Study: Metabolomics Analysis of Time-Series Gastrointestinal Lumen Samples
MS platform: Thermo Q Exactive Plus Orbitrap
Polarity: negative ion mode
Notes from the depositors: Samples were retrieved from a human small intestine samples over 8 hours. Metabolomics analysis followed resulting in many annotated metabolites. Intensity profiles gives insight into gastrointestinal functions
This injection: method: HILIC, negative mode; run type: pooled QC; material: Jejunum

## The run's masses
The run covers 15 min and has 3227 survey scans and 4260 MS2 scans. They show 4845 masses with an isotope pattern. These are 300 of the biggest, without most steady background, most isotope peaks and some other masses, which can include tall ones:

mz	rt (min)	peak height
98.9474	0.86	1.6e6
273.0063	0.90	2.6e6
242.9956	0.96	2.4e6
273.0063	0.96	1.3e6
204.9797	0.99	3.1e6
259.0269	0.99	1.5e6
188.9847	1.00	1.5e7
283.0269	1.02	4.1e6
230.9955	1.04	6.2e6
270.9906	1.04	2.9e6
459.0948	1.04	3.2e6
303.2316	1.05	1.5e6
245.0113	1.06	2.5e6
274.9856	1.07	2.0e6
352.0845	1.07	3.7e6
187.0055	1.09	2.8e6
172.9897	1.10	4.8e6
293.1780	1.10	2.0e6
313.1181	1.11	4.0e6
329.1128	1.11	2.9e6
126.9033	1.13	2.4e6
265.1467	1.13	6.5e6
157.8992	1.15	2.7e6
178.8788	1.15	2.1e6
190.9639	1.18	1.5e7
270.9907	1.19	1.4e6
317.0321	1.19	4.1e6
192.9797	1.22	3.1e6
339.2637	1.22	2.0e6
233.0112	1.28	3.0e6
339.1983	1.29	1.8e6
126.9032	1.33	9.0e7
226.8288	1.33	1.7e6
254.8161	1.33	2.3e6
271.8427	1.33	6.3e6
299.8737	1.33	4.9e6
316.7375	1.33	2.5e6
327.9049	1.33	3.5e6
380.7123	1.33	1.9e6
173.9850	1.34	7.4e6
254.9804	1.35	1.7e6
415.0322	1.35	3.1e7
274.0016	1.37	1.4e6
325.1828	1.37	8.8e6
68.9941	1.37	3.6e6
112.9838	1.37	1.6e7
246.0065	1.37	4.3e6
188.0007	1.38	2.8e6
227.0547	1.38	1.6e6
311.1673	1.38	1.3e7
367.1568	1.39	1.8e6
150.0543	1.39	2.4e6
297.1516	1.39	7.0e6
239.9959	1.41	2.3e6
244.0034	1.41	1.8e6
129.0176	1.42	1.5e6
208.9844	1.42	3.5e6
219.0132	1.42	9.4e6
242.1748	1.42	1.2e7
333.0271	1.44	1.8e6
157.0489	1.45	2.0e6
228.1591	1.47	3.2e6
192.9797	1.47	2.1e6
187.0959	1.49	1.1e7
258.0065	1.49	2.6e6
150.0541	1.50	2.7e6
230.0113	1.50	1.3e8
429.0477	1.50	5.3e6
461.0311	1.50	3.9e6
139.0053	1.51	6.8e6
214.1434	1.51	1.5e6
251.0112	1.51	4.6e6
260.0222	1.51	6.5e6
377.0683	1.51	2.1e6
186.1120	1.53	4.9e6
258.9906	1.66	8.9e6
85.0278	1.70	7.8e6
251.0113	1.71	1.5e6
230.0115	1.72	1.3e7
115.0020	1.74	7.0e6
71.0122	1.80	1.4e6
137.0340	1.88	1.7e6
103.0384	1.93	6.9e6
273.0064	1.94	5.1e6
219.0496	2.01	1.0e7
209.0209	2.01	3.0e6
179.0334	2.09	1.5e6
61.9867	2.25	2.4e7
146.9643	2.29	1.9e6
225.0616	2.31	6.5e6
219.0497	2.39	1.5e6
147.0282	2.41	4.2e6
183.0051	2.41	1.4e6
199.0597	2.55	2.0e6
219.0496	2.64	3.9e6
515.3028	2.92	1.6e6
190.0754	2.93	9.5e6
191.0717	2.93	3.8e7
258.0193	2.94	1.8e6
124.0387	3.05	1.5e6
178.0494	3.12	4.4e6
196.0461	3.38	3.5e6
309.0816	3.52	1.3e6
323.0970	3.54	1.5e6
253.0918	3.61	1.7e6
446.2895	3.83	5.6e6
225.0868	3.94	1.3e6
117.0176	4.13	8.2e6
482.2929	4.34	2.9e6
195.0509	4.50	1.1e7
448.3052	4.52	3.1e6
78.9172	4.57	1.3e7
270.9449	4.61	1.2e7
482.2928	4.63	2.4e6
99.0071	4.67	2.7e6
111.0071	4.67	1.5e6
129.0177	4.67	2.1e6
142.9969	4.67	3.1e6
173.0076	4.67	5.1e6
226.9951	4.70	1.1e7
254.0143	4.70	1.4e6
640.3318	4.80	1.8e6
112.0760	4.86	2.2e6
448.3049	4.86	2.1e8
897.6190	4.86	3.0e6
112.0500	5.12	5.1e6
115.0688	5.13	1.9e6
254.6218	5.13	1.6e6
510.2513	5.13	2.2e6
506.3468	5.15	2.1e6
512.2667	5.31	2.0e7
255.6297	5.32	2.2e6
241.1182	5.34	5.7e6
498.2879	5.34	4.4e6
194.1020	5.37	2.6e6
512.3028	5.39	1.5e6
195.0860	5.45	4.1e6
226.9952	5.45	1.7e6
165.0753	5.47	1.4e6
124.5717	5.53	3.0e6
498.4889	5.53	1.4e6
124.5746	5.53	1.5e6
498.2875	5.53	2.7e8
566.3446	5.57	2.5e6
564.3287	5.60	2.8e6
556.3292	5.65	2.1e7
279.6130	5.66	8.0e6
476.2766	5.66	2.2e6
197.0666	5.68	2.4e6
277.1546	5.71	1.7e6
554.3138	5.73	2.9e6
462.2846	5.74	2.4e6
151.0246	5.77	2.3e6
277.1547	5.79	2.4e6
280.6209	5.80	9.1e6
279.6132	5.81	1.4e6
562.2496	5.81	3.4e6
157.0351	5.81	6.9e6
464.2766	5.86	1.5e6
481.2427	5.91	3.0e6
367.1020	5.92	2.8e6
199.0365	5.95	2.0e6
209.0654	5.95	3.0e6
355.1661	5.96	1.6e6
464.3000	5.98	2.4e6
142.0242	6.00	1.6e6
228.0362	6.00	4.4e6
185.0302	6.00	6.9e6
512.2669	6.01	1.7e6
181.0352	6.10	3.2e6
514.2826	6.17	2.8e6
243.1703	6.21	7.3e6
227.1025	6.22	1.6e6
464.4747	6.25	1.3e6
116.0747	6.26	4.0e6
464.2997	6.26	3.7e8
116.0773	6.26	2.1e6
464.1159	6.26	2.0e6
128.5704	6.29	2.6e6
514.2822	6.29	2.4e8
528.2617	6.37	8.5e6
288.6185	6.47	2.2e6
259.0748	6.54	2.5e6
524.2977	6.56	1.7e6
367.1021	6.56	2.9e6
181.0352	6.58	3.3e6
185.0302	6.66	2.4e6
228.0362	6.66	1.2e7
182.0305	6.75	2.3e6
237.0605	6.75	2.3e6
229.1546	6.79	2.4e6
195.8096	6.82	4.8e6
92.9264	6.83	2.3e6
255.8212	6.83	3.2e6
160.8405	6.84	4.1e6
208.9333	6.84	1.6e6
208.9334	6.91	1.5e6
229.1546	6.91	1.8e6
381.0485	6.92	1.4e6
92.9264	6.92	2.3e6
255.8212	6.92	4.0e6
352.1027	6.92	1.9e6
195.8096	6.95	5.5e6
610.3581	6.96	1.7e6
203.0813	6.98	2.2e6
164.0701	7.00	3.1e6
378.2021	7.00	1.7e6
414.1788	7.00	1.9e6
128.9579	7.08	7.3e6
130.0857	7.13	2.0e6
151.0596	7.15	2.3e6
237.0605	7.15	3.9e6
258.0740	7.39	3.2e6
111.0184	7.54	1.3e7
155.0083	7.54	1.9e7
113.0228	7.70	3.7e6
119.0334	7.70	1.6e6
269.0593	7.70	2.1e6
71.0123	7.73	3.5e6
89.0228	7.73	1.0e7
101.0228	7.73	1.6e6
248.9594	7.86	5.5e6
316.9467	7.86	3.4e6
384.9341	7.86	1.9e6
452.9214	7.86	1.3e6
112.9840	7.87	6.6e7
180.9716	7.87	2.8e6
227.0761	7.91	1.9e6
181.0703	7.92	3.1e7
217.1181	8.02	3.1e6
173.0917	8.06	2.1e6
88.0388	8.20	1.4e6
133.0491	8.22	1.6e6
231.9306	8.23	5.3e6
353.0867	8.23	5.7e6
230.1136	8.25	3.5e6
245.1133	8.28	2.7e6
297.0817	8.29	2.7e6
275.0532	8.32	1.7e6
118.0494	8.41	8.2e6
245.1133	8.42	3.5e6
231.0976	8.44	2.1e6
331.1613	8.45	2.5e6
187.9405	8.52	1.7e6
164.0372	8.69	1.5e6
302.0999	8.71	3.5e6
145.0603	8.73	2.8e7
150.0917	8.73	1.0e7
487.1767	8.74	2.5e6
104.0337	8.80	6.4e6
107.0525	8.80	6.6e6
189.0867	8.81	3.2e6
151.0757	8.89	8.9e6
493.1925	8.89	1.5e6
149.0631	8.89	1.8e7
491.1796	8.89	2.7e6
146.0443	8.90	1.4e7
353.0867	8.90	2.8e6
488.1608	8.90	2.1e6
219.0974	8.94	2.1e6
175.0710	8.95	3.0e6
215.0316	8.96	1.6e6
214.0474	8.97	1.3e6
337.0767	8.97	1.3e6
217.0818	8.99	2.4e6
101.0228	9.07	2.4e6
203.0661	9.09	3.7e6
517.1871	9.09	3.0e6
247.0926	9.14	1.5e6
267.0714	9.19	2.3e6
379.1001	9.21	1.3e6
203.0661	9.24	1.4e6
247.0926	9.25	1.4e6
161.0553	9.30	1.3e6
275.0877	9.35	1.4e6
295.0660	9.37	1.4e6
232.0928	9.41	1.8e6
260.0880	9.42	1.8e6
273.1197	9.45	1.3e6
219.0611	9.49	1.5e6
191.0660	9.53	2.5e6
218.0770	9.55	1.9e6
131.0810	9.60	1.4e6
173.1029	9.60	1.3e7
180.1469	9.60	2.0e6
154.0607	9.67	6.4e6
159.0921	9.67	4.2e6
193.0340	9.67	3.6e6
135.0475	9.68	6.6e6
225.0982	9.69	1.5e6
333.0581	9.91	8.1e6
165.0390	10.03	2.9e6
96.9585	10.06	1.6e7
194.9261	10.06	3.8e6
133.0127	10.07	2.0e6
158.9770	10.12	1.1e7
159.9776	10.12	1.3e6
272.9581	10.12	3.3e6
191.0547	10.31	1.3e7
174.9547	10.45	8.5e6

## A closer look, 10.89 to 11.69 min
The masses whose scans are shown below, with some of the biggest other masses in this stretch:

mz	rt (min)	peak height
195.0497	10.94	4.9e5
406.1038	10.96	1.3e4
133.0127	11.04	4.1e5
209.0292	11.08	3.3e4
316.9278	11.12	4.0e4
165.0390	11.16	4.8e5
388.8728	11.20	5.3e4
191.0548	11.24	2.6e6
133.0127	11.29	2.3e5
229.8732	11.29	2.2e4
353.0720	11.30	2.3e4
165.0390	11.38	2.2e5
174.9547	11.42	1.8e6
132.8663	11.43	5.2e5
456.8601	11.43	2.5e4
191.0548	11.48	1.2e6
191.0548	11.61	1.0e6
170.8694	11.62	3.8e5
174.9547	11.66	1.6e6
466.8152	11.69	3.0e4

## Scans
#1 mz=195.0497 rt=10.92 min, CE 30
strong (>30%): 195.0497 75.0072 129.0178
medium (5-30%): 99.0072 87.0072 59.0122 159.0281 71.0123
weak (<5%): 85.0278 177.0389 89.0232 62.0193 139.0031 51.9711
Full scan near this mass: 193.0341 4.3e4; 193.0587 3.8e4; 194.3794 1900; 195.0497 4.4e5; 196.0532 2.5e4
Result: Tentative: Gluconic acid (C6H12O7, [M-H]-), O=C(O)C(O)C(O)C(O)C(O)CO, or a close isomer. Belongs to Organooxygen compounds.
Peak formulas, by exact mass: m/z 195.0497 C6H11O7- precursor; m/z 177.0389 C6H9O6- (H2O lost); m/z 159.0281 C6H7O5- (2 H2O lost); m/z 129.0178 C5H5O4-; m/z 99.0072 C4H3O3-; m/z 89.0232 C3H5O3-; m/z 87.0072 C3H3O3-; m/z 85.0278 C4H5O2-; m/z 75.0072 C2H3O3-; m/z 71.0123 C3H3O2-; m/z 59.0122 C2H3O2-

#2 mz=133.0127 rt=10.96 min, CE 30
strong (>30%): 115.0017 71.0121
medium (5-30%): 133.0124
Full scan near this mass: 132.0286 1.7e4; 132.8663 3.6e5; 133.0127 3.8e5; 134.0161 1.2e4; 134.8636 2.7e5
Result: Ion formula C4H5O5-; adduct and structure open.
Peak formulas, by exact mass: m/z 133.0124 C4H5O5- precursor; m/z 115.0017 C4H3O4- (H2O lost); m/z 71.0121 C3H3O2- (CH2O3 lost)

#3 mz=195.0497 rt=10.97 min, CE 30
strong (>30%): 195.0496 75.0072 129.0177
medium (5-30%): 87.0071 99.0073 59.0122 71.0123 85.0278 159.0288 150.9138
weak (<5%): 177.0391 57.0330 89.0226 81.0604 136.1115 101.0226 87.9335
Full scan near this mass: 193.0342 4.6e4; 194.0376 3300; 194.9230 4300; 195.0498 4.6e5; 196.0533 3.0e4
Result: Level 3: C6H12O7 | [M-H]- | Gluconic acid or isomer | O=C(O)C(O)C(O)C(O)C(O)CO.
Peak formulas, by exact mass: m/z 195.0496 C6H11O7- precursor; m/z 177.0391 C6H9O6- (H2O lost); m/z 159.0288 C6H7O5- (2 H2O lost); m/z 129.0177 C5H5O4-; m/z 99.0073 C4H3O3-; m/z 89.0226 C3H5O3-; m/z 87.0071 C3H3O3-; m/z 85.0278 C4H5O2-; m/z 75.0072 C2H3O3-; m/z 71.0123 C3H3O2-; m/z 59.0122 C2H3O2-; m/z 57.0330 C3H5O-

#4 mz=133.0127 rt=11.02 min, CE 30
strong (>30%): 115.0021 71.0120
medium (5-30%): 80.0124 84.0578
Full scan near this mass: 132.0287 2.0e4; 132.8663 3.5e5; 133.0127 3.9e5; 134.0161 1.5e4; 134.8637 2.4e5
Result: Ion formula C4H5O5-; adduct and structure open.
Peak formulas, by exact mass: m/z 115.0021 C4H3O4- (H2O lost); m/z 71.0120 C3H3O2- (CH2O3 lost)

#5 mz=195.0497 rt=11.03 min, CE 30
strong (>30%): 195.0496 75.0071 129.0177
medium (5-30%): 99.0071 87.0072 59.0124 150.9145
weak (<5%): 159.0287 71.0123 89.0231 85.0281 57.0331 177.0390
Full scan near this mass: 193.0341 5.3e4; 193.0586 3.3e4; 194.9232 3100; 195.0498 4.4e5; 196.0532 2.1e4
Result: C6H12O7, [M-H]-: Gluconic acid or an isomer (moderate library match). O=C(O)C(O)C(O)C(O)C(O)CO. Class: Organic oxygen compounds / Organooxygen compounds.
Peak formulas, by exact mass: m/z 195.0496 C6H11O7- precursor; m/z 177.0390 C6H9O6- (H2O lost); m/z 159.0287 C6H7O5- (2 H2O lost); m/z 129.0177 C5H5O4-; m/z 99.0071 C4H3O3-; m/z 89.0231 C3H5O3-; m/z 87.0072 C3H3O3-; m/z 85.0281 C4H5O2-; m/z 75.0071 C2H3O3-; m/z 71.0123 C3H3O2-; m/z 59.0124 C2H3O2-; m/z 57.0331 C3H5O-

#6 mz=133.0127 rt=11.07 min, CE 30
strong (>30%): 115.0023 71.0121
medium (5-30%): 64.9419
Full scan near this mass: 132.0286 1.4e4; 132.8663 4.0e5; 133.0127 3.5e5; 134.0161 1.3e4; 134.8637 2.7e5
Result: Ion formula C4H5O5-; adduct and structure open.
Peak formulas, by exact mass: m/z 115.0023 C4H3O4- (H2O lost); m/z 71.0121 C3H3O2- (CH2O3 lost)

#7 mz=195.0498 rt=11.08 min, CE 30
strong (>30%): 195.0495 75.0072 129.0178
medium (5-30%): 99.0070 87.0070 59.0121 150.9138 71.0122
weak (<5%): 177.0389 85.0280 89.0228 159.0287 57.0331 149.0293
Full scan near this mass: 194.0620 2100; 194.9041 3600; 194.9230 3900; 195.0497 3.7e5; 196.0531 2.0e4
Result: Formula C6H12O7, ion [M-H]-. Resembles Gluconic acid (O=C(O)C(O)C(O)C(O)C(O)CO) but not peak for peak; possibly an isomer. Belongs to Organic oxygen compounds / Organooxygen compounds.
Peak formulas, by exact mass: m/z 195.0495 C6H11O7- precursor; m/z 177.0389 C6H9O6- (H2O lost); m/z 159.0287 C6H7O5- (2 H2O lost); m/z 129.0178 C5H5O4-; m/z 99.0070 C4H3O3-; m/z 89.0228 C3H5O3-; m/z 87.0070 C3H3O3-; m/z 85.0280 C4H5O2-; m/z 75.0072 C2H3O3-; m/z 71.0122 C3H3O2-; m/z 59.0121 C2H3O2-; m/z 57.0331 C3H5O-

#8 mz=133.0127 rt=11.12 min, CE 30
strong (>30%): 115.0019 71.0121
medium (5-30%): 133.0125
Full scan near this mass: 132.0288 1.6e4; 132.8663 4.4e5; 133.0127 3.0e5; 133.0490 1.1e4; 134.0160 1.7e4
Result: Ion formula C4H5O5-; adduct and structure open.
Peak formulas, by exact mass: m/z 133.0125 C4H5O5- precursor; m/z 115.0019 C4H3O4- (H2O lost); m/z 71.0121 C3H3O2- (CH2O3 lost)

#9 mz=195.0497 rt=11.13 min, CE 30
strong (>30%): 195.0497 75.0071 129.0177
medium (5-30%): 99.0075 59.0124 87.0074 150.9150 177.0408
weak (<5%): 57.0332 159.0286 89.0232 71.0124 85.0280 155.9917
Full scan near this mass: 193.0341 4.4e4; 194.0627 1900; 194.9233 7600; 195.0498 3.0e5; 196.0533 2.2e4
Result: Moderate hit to Gluconic acid, C(O)(C(O)C(=O)O)C(O)C(O)CO; C6H12O7 as [M-H]-. The formula is firmer than the structure. Class: Organic oxygen compounds / Organooxygen compounds.
Peak formulas, by exact mass: m/z 195.0497 C6H11O7- precursor; m/z 159.0286 C6H7O5- (2 H2O lost); m/z 129.0177 C5H5O4-; m/z 99.0075 C4H3O3-; m/z 89.0232 C3H5O3-; m/z 87.0074 C3H3O3-; m/z 85.0280 C4H5O2-; m/z 75.0071 C2H3O3-; m/z 71.0124 C3H3O2-; m/z 59.0124 C2H3O2-; m/z 57.0332 C3H5O-

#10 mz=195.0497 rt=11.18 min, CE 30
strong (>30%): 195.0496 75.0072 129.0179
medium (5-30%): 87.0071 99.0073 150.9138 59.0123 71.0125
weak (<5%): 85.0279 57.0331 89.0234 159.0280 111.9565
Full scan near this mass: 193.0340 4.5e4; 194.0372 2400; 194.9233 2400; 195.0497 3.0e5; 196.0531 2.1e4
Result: C6H12O7, [M-H]-: Gluconic acid or an isomer (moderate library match). O=C(O)C(O)C(O)C(O)C(O)CO. Compound class: Organic oxygen compounds > Organooxygen compounds.
Peak formulas, by exact mass: m/z 195.0496 C6H11O7- precursor; m/z 159.0280 C6H7O5- (2 H2O lost); m/z 129.0179 C5H5O4-; m/z 99.0073 C4H3O3-; m/z 89.0234 C3H5O3-; m/z 87.0071 C3H3O3-; m/z 85.0279 C4H5O2-; m/z 75.0072 C2H3O3-; m/z 71.0125 C3H3O2-; m/z 59.0123 C2H3O2-; m/z 57.0331 C3H5O-

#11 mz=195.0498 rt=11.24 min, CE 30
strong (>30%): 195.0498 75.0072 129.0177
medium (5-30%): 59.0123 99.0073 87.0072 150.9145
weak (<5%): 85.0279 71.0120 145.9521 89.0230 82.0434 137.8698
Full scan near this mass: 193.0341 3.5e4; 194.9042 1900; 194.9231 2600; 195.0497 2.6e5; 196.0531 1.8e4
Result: [M-H]- of C6H12O7. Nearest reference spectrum Gluconic acid, O=C(O)C(O)C(O)C(O)C(O)CO; the fit is partial, so an isomer is as likely. (Organic oxygen compounds / Organooxygen compounds).
Peak formulas, by exact mass: m/z 195.0498 C6H11O7- precursor; m/z 129.0177 C5H5O4-; m/z 99.0073 C4H3O3-; m/z 87.0072 C3H3O3-; m/z 85.0279 C4H5O2-; m/z 75.0072 C2H3O3-; m/z 71.0120 C3H3O2-; m/z 59.0123 C2H3O2-

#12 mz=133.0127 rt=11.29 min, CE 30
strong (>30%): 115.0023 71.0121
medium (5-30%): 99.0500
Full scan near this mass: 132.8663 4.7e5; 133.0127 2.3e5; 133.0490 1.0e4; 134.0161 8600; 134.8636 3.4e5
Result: Ion formula C4H5O5-; adduct and structure open.
Peak formulas, by exact mass: m/z 115.0023 C4H3O4- (H2O lost); m/z 71.0121 C3H3O2- (CH2O3 lost)

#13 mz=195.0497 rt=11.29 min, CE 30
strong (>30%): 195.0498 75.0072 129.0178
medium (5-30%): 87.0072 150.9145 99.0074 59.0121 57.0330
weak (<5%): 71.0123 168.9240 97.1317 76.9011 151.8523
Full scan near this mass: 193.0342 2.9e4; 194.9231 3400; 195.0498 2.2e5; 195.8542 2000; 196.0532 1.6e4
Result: Level 3: C6H12O7 | [M-H]- | Gluconic acid or isomer | O=C(O)C(O)C(O)C(O)C(O)CO.
Peak formulas, by exact mass: m/z 195.0498 C6H11O7- precursor; m/z 129.0178 C5H5O4-; m/z 99.0074 C4H3O3-; m/z 87.0072 C3H3O3-; m/z 75.0072 C2H3O3-; m/z 71.0123 C3H3O2-; m/z 59.0121 C2H3O2-; m/z 57.0330 C3H5O-

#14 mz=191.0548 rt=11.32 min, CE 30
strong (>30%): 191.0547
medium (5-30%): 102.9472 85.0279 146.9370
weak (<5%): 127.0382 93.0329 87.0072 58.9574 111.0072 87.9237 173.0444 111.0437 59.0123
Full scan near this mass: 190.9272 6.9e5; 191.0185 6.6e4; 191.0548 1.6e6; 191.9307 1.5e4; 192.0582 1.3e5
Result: Ion formula C7H11O6-; adduct and structure open.

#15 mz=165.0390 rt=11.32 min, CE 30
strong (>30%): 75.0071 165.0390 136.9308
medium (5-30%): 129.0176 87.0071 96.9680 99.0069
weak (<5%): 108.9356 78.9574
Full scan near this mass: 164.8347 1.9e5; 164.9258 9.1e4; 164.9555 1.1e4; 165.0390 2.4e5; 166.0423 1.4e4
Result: Likely Xylonic acid, O=C(O)C(O)C(O)C(O)CO (C5H10O6, [M-H]-). Class: Organooxygen compounds. The spectrum may be mixed.
Peak formulas, by exact mass: m/z 165.0390 C5H9O6- precursor; m/z 129.0176 C5H5O4- (2 H2O lost); m/z 99.0069 C4H3O3-; m/z 87.0071 C3H3O3- (C2H6O3 lost); m/z 75.0071 C2H3O3- (C3H6O3 lost)
Structure candidates for C5H10O6 [M-H]-, most likely first: Xylonic acid, O=C(O)C(O)C(O)C(O)CO (79%); not listed (21%)

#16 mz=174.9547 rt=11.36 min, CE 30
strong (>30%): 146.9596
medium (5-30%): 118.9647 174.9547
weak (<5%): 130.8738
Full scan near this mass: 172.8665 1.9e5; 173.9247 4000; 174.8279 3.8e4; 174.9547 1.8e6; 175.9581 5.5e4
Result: Probably not a sample metabolite as such: calcium adduct ion, CaC3H3O6-.

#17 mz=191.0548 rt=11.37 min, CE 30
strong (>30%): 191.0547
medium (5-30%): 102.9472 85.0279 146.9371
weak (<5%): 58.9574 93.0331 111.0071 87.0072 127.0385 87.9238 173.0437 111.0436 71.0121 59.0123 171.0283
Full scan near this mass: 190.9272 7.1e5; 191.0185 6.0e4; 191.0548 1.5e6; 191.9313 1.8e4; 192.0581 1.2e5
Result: Ion formula C7H11O6-; adduct and structure open.

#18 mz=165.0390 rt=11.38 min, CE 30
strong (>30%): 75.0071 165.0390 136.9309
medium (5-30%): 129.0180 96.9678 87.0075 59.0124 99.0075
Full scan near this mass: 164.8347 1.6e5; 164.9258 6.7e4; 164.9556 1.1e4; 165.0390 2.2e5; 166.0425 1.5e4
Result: Likely Xylonic acid, O=C(O)C(O)C(O)C(O)CO (C5H10O6, [M-H]-). Class: Organooxygen compounds. The spectrum may be mixed.
Peak formulas, by exact mass: m/z 165.0390 C5H9O6- precursor; m/z 129.0180 C5H5O4- (2 H2O lost); m/z 99.0075 C4H3O3-; m/z 87.0075 C3H3O3- (C2H6O3 lost); m/z 75.0071 C2H3O3- (C3H6O3 lost); m/z 59.0124 C2H3O2- acetate or sugar cross-ring ion
Structure candidates for C5H10O6 [M-H]-, most likely first: Xylonic acid, O=C(O)C(O)C(O)C(O)CO (80%); not listed (20%)

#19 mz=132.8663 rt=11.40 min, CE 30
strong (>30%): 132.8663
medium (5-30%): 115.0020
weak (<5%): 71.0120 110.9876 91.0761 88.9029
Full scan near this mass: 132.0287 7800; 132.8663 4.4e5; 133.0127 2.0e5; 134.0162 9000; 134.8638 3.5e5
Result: Unknown.

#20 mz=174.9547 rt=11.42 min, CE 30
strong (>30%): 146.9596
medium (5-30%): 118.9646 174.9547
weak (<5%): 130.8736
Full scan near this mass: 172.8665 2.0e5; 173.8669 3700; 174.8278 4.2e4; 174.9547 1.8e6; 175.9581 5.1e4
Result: Probably not a sample metabolite as such: calcium adduct ion, CaC3H3O6-.

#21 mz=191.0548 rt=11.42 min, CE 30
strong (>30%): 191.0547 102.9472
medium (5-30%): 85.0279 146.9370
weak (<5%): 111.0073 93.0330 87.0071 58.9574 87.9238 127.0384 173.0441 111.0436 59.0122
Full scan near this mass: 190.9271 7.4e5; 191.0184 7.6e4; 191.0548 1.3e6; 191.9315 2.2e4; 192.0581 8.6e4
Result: Ion formula C7H11O6-; adduct and structure open.

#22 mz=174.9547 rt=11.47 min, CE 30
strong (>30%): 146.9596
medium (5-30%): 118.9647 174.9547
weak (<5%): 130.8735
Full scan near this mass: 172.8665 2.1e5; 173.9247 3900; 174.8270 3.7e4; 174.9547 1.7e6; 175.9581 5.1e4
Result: Probably not a sample metabolite as such: calcium adduct ion, CaC3H3O6-.

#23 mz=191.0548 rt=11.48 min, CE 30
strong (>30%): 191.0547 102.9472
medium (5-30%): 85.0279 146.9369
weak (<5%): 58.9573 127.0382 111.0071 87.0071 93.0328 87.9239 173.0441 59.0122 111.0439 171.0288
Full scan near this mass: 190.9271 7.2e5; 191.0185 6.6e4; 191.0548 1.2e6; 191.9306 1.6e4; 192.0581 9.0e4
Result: Ion formula C7H11O6-; adduct and structure open.

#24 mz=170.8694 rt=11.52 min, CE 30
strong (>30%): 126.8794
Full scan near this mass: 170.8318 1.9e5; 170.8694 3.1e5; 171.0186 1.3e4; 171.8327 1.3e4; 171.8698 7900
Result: Reads as inorganic or metal-containing ion.

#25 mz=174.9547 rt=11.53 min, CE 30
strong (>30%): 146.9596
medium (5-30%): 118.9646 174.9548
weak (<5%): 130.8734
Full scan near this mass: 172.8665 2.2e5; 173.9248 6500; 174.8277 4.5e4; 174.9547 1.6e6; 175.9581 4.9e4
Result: Probably not a sample metabolite as such: calcium adduct ion, CaC3H3O6-.

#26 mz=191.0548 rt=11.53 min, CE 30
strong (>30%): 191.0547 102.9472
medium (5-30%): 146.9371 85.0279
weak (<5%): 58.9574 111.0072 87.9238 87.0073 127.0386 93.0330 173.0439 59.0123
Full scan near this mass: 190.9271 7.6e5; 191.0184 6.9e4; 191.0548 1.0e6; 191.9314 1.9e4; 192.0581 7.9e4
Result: Ion formula C7H11O6-; adduct and structure open.

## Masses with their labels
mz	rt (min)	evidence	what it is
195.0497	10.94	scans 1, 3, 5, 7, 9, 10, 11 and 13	tentatively Gluconic acid or an isomer, C6H12O7 [M-H]-
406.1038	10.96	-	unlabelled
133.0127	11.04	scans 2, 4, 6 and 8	C4H5O5-
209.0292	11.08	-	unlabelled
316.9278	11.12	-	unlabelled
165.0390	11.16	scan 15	likely Xylonic acid, C5H10O6 [M-H]- (the spectrum may be mixed)
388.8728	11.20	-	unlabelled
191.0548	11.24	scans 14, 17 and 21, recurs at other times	probably C7H11O6- (perhaps background, or a peak's tail)
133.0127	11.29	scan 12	C4H5O5-
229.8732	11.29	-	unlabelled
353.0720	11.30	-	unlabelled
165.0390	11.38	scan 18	likely Xylonic acid, C5H10O6 [M-H]- (the spectrum may be mixed)
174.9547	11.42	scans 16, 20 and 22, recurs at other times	probably a calcium adduct ion (perhaps background, or a peak's tail)
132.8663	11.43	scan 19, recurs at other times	unlabelled (perhaps background, or a peak's tail)
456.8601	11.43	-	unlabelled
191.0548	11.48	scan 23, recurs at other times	probably C7H11O6- (perhaps background, or a peak's tail)
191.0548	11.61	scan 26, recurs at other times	probably C7H11O6- (perhaps background, or a peak's tail)
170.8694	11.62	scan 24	probably an inorganic or metal-containing ion
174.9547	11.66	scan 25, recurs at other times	probably a calcium adduct ion (perhaps background, or a peak's tail)
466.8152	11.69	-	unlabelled